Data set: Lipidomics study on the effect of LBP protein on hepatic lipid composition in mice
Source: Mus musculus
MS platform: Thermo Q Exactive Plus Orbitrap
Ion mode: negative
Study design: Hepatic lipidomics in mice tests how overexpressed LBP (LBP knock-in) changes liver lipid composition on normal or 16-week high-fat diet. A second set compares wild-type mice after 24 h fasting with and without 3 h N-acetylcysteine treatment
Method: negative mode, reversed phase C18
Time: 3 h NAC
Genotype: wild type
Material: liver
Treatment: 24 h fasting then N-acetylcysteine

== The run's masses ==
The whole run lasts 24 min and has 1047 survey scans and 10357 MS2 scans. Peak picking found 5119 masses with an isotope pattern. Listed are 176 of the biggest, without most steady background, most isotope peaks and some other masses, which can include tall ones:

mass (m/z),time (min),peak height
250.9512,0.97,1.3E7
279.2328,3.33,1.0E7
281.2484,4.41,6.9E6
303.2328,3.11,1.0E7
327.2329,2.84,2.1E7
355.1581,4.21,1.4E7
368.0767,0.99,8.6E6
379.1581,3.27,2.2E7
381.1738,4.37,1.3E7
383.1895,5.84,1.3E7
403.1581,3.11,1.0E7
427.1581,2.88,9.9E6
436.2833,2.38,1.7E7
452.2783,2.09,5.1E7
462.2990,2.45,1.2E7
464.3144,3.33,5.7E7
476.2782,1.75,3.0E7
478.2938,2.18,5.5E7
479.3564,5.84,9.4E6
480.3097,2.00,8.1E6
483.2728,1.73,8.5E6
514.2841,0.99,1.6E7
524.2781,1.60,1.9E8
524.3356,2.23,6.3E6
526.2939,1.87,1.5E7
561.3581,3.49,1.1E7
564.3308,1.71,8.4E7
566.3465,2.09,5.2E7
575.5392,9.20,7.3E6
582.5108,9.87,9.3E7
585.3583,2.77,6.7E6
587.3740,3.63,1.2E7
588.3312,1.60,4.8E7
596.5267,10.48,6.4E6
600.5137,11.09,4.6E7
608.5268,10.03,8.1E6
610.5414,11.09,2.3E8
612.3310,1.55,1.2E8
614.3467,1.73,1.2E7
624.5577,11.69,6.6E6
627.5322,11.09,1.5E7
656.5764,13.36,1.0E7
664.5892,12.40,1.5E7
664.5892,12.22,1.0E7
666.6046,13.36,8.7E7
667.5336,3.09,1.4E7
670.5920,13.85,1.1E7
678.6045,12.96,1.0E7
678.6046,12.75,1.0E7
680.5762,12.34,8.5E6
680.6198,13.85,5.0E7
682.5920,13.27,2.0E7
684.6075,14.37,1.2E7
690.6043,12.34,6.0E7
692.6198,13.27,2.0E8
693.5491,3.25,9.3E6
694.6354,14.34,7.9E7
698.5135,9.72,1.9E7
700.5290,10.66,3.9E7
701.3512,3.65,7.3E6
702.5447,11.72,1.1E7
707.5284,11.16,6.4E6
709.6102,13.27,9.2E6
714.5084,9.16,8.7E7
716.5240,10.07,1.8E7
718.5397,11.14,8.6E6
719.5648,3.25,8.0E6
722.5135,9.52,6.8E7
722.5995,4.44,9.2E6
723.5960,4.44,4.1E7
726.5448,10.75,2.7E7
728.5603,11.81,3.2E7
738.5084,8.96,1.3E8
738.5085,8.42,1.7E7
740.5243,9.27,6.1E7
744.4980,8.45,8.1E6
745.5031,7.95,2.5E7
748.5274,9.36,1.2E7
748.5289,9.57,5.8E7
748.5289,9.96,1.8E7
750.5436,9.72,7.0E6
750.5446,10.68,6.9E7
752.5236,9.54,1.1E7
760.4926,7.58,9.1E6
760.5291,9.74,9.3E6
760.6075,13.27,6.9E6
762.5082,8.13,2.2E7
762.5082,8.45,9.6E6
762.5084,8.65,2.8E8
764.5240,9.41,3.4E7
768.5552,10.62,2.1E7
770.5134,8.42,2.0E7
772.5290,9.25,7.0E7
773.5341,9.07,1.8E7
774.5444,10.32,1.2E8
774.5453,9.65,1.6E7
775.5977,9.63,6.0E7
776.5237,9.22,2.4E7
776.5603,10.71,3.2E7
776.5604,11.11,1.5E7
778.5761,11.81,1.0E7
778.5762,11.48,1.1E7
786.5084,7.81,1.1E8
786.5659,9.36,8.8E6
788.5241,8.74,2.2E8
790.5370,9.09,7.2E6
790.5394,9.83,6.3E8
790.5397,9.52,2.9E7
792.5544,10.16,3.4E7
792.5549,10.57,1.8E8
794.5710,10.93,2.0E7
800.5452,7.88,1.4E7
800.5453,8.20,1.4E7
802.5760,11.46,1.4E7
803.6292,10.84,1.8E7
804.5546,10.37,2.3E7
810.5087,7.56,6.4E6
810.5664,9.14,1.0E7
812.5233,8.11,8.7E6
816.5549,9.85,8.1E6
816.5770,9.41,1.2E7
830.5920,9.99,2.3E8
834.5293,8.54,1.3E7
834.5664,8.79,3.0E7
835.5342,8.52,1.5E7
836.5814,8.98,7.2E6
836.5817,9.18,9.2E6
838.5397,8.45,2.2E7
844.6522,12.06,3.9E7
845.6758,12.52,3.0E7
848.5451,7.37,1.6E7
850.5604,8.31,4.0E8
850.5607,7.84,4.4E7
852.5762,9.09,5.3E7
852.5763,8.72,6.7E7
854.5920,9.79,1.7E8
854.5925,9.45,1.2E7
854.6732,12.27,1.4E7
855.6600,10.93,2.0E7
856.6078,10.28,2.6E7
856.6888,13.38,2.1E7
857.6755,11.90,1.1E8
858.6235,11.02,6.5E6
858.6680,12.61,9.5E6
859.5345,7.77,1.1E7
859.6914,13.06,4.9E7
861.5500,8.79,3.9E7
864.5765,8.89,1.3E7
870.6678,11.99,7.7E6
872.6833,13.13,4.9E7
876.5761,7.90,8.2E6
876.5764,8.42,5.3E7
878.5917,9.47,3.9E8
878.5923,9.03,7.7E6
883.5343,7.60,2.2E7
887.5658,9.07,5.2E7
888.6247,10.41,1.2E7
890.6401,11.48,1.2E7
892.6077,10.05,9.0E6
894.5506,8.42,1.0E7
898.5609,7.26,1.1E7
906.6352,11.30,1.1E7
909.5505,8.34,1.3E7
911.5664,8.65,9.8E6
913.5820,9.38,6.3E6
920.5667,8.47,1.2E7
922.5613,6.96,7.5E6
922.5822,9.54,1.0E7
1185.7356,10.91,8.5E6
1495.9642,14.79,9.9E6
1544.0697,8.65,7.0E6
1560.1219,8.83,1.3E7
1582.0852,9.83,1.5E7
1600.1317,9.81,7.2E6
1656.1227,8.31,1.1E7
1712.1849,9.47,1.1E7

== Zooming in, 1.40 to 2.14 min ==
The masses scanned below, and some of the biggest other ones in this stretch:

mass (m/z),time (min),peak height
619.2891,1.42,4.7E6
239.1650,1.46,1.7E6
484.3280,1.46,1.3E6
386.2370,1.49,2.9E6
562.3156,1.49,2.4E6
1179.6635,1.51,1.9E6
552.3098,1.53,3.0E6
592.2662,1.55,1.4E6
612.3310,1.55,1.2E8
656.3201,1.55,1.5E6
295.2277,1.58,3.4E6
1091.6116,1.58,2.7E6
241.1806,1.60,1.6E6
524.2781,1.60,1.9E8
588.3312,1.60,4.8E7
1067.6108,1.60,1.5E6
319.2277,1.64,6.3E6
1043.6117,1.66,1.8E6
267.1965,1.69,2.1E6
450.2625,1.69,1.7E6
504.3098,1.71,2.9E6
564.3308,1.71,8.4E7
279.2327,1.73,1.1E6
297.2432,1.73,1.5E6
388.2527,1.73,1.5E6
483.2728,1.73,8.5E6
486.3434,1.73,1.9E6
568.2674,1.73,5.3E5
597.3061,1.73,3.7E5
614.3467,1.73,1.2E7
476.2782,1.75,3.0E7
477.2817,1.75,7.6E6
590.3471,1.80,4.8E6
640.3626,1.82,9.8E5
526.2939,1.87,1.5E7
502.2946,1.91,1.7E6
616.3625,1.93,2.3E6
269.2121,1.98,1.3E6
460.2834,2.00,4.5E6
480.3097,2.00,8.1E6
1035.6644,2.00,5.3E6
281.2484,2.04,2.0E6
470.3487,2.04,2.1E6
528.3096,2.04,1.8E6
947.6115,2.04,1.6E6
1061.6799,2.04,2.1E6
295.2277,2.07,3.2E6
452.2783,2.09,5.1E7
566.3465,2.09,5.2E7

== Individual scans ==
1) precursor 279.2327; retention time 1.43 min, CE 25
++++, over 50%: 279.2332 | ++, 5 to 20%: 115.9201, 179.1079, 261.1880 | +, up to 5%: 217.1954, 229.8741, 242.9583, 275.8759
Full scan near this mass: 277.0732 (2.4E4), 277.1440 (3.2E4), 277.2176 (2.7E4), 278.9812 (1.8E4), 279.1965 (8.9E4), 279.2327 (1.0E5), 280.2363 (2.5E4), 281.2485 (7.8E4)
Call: Best ion formula, uncertain: C18H31O2-. A better scan would help confirm this. The spectrum may be mixed.

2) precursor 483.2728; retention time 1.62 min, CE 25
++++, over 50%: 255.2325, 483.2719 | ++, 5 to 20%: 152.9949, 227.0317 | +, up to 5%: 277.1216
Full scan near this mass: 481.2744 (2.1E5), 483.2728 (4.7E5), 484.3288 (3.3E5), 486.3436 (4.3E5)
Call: [M-H]- of LPG 16:0, C22H45O9P (rule-based lipid annotation).
Peak formulas, by exact mass:
- 483.2719: C22H44O9P- (precursor)
- 255.2325: C16H31O2-
- 227.0317: C6H12O7P-
- 152.9949: C3H6O5P-

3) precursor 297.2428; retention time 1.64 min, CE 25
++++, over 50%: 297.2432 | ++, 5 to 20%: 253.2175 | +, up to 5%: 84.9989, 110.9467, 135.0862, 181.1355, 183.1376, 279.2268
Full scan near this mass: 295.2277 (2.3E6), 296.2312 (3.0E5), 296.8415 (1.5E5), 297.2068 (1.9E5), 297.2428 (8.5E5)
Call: Best ion formula, uncertain: C18H33O3-. Estimated probability 0.73.
Peak formulas, by exact mass:
- 297.2432: C18H33O3- (precursor)
- 253.2175: C16H29O2- loss of C2H4O

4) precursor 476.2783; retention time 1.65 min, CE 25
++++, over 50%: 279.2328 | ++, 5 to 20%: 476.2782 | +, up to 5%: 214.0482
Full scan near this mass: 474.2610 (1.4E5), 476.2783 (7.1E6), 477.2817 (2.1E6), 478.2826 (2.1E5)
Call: Likely formula C23H44NO7P ([M-H]-, ion C23H43NO7P-). Estimated probability 1.00. Likely class: Glycerophospholipids.
Peak formulas, by exact mass:
- 476.2782: C23H43NO7P- (precursor)
- 279.2328: C18H31O2-

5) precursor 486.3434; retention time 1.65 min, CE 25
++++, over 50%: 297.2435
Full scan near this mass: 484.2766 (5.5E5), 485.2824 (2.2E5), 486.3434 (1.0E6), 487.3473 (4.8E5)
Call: Best ion formula, uncertain: C26H48NO7-. Estimated probability 0.59.
Peak formulas, by exact mass:
- 297.2435: C18H33O3-

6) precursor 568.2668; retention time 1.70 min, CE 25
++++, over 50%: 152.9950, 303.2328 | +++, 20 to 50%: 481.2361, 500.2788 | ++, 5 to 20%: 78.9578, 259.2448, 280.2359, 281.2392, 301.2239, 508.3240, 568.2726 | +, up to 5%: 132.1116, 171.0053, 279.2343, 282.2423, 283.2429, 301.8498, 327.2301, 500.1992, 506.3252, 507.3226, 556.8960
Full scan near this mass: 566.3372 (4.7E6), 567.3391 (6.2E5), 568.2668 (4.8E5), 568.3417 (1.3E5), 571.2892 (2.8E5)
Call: Likely the lipid LPS 22:6 (C28H44NO9P, [M-H]-). Estimated probability 0.71.
Peak formulas, by exact mass:
- 568.2726: C28H43NO9P- (precursor)
- 481.2361: C25H38O7P- loss of C3H5NO2
- 303.2328: C20H31O2-
- 171.0053: C3H8O6P-
- 152.9950: C3H6O5P-

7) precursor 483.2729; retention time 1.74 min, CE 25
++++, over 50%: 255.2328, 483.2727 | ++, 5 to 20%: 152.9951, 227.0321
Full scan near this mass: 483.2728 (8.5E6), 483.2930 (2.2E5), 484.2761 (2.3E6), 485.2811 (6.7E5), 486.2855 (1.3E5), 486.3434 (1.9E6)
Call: lysophosphatidylglycerol; LPG 16:0; C22H45O9P; [M-H]-.
Peak formulas, by exact mass:
- 483.2727: C22H44O9P- (precursor)
- 255.2328: C16H31O2-
- 227.0321: C6H12O7P-
- 152.9951: C3H6O5P-

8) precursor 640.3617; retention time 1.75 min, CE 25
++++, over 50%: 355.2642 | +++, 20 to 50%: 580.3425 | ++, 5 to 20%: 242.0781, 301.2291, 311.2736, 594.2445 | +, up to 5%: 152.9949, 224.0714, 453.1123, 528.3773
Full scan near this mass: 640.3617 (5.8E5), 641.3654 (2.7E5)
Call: lysophosphatidylcholine; LPC 24:6; C32H54NO7P; [M+HCOO]-.
Peak formulas, by exact mass:
- 355.2642: C24H35O2-
- 311.2736: C23H35-

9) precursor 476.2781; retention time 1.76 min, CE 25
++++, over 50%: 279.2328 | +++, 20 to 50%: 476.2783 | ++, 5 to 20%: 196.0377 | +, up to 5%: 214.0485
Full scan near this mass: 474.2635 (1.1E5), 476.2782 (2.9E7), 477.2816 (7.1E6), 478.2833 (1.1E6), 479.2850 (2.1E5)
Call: Likely formula C23H44NO7P ([M-H]-, ion C23H43NO7P-). Estimated probability 1.00. Likely class: Glycerophospholipids.
Peak formulas, by exact mass:
- 476.2783: C23H43NO7P- (precursor)
- 279.2328: C18H31O2-
- 196.0377: C5H11NO5P-

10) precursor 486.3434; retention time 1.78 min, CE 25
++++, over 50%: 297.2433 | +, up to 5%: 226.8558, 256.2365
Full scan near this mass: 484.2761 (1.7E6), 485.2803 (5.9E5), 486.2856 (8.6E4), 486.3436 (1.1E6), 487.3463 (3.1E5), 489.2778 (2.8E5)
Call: Best ion formula, uncertain: C26H48NO7-. Estimated probability 0.65.
Peak formulas, by exact mass:
- 297.2433: C18H33O3-

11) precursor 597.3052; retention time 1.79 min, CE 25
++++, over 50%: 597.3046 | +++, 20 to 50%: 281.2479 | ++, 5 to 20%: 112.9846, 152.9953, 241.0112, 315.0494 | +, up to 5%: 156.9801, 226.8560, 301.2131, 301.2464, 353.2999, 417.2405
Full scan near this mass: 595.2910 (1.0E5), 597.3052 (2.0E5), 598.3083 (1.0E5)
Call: Level 3: LPI 18:1 | C27H51O12P | [M-H]-.
Peak formulas, by exact mass:
- 597.3046: C27H50O12P- (precursor)
- 417.2405: C21H38O6P-
- 281.2479: C18H33O2-
- 241.0112: C6H10O8P-
- 152.9953: C3H6O5P-

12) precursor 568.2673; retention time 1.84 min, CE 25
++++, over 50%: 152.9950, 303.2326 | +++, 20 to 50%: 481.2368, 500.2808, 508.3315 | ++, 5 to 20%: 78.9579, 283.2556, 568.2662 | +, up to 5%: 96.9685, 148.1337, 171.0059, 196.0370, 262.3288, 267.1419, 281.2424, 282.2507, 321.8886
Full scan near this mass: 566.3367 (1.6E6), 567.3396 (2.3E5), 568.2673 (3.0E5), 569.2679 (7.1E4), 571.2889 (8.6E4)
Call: Likely the lipid LPS 22:6 (C28H44NO9P, [M-H]-). Estimated probability 0.71.
Peak formulas, by exact mass:
- 568.2662: C28H43NO9P- (precursor)
- 481.2368: C25H38O7P- loss of C3H5NO2
- 303.2326: C20H31O2-
- 196.0370: C5H11NO5P-
- 152.9950: C3H6O5P-

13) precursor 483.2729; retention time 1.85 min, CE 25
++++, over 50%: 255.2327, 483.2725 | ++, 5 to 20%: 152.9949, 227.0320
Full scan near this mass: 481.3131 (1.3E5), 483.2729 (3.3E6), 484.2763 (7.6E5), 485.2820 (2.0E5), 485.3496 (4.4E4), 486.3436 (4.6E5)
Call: LPG 16:0, C22H45O9P, [M-H]-; lysophosphatidylglycerol by its class-specific fragments.
Peak formulas, by exact mass:
- 483.2725: C22H44O9P- (precursor)
- 255.2327: C16H31O2-
- 227.0320: C6H12O7P-
- 152.9949: C3H6O5P-

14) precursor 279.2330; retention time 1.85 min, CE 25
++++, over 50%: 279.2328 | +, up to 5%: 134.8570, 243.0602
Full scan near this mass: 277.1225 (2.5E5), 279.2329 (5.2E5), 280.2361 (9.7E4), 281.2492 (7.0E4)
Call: This mass peaks at the same time as that of scan 4, which has this ion among its fragments, so it may be a piece formed before the scan. From this scan alone: Ion formula C18H31O2-; adduct and structure open. May be an in-source fragment.

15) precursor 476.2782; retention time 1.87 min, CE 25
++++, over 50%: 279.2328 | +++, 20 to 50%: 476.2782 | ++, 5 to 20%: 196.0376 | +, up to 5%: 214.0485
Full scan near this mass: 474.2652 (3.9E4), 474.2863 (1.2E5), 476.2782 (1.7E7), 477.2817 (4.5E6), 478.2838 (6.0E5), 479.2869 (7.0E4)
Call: Likely formula C23H44NO7P ([M-H]-, ion C23H43NO7P-). Estimated probability 1.00.
Peak formulas, by exact mass:
- 476.2782: C23H43NO7P- (precursor)
- 279.2328: C18H31O2-
- 196.0376: C5H11NO5P-

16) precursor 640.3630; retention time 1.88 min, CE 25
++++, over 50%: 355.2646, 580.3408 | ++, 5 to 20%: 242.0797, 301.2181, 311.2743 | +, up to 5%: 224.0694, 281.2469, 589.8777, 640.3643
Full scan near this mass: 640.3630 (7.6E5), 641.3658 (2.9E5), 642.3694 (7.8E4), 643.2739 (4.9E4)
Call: Ion formula C33H55NO9P-; adduct and structure open. Estimated probability 0.98.
Peak formulas, by exact mass:
- 640.3643: C33H55NO9P- (precursor)
- 580.3408: C31H51NO7P- loss of C2H4O2
- 355.2646: C24H35O2-
- 311.2743: C23H35-
- 242.0797: C7H17NO6P-

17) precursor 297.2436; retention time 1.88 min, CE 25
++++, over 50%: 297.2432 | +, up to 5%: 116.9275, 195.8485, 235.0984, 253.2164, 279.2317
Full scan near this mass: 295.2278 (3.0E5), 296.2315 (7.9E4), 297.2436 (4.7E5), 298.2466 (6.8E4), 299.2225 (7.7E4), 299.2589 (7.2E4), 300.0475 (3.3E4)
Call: This mass peaks at the same time as that of scan 5, which has this ion among its fragments, so it may be a piece formed before the scan. Going by this scan only: Ion formula C18H33O3-; adduct and structure open.

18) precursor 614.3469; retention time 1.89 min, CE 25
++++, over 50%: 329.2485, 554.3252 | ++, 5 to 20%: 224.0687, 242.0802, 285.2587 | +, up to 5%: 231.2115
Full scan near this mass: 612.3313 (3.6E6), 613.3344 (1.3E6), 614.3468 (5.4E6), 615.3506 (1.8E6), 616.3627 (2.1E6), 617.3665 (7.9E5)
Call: LPC 22:5, C30H52NO7P, [M+HCOO]-; lysophosphatidylcholine by its class-specific fragments.
Peak formulas, by exact mass:
- 554.3252: C29H49NO7P- loss of C2H4O2
- 329.2485: C22H33O2-
- 285.2587: C21H33-
- 242.0802: C7H17NO6P-
- 224.0687: C7H15NO5P-

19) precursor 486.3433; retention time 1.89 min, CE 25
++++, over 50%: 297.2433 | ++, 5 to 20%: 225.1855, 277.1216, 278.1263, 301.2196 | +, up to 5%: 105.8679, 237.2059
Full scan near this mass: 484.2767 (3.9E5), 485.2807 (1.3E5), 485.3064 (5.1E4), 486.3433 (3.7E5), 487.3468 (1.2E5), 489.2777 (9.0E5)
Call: Formula candidates: C26H48NO7-, score 0.64. Top candidate: [M-H]- of C26H49NO7. Assuming C26H48NO7-: fragments: 297.2433 C18H33O3-, 225.1855 C14H25O2-.

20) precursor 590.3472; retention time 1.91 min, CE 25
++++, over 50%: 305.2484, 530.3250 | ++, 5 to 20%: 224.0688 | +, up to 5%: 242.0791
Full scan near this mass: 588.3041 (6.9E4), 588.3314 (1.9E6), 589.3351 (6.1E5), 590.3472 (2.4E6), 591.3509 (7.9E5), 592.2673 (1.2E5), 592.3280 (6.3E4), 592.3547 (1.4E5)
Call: LPC 20:3, C28H52NO7P, [M+HCOO]-; lysophosphatidylcholine by its class-specific fragments.
Peak formulas, by exact mass:
- 530.3250: C27H49NO7P- loss of C2H4O2
- 305.2484: C20H33O2-
- 224.0688: C7H15NO5P-

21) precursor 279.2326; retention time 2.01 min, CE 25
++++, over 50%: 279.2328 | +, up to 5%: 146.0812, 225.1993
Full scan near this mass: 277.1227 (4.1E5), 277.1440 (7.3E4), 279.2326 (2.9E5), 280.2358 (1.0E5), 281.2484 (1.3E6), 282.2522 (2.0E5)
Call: This mass peaks at the same time as that of scan 4, which has this ion among its fragments, so it may be a piece broken off in the ion source. Without that clue: Best ion formula, uncertain: C18H31O2-. May be an in-source fragment.

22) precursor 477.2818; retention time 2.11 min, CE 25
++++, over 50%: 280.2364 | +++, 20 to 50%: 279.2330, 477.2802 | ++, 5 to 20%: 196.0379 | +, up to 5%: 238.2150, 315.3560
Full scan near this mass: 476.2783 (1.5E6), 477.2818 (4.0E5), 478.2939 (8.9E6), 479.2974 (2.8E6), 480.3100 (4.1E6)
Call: Ion formula C23H43NO7P-; adduct and structure open. The selected precursor is its M+1 isotope peak.

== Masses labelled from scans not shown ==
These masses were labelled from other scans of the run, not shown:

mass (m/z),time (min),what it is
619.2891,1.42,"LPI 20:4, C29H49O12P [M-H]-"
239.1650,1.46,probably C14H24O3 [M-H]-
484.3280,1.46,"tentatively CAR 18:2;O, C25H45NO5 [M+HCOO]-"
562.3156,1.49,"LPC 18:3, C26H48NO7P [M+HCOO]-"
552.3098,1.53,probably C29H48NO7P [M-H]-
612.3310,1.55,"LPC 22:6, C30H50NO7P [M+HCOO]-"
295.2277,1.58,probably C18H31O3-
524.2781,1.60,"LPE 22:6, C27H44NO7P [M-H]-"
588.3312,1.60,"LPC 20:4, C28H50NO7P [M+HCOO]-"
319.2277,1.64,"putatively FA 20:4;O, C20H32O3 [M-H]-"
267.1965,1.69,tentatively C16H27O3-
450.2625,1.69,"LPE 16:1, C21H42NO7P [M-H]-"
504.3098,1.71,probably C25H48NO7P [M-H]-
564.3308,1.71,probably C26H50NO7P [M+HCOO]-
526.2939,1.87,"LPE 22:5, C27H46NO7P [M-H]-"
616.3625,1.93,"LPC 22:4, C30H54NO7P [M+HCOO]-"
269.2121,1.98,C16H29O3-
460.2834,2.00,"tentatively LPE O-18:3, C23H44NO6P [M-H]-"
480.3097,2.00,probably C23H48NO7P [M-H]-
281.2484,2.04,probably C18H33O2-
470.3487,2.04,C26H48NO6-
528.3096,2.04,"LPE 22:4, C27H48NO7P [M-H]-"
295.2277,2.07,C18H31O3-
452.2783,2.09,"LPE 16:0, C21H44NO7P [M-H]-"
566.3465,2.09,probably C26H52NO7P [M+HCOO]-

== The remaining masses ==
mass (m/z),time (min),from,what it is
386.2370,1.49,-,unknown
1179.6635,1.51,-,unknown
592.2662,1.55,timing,probably [M-H+HCOONa]- of the molecule that gives 524.2781 (LPE 22:6)
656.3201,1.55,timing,probably [M+HCOO+HCOONa]- of the molecule that gives 588.3312 (LPC 20:4)
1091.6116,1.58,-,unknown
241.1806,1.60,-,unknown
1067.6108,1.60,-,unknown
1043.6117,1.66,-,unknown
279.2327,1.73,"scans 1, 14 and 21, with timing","C18H31O2-, probably an in-source fragment of the molecule that gives 476.2782 (C23H44NO7P)"
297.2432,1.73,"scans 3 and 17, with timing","C18H33O3-, probably an in-source fragment of the molecule that gives 486.3434 (tentatively C26H48NO7-)"
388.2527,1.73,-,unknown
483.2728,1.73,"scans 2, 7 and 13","LPG 16:0, C22H45O9P [M-H]-"
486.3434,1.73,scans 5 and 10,tentatively C26H48NO7-
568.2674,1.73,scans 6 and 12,"likely LPS 22:6, C28H44NO9P [M-H]-"
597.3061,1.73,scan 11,"LPI 18:1, C27H51O12P [M-H]-"
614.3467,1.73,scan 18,"LPC 22:5, C30H52NO7P [M+HCOO]-"
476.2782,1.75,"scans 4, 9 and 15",probably C23H44NO7P [M-H]-
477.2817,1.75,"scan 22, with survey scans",probably an isotope peak of 476.2782
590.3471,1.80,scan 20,"LPC 20:3, C28H52NO7P [M+HCOO]-"
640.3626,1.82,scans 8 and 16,"LPC 24:6, C32H54NO7P [M+HCOO]-"
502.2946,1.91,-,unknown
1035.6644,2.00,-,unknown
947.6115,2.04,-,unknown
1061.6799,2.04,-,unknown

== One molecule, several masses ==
- At 1.60 min, 2 masses probably come from one molecule, LPE 22:6 (C27H44NO7P): 524.2781 [M-H]- and 592.2662 [M-H+HCOONa]-.
- At 1.60 min, 2 masses probably come from one molecule, LPC 20:4 (C28H50NO7P): 588.3312 [M+HCOO]- and 656.3201 [M+HCOO+HCOONa]-.
- At 1.75 min, 2 masses probably come from one molecule, C23H44NO7P: 476.2782 [M-H]- and 279.2327 fragment.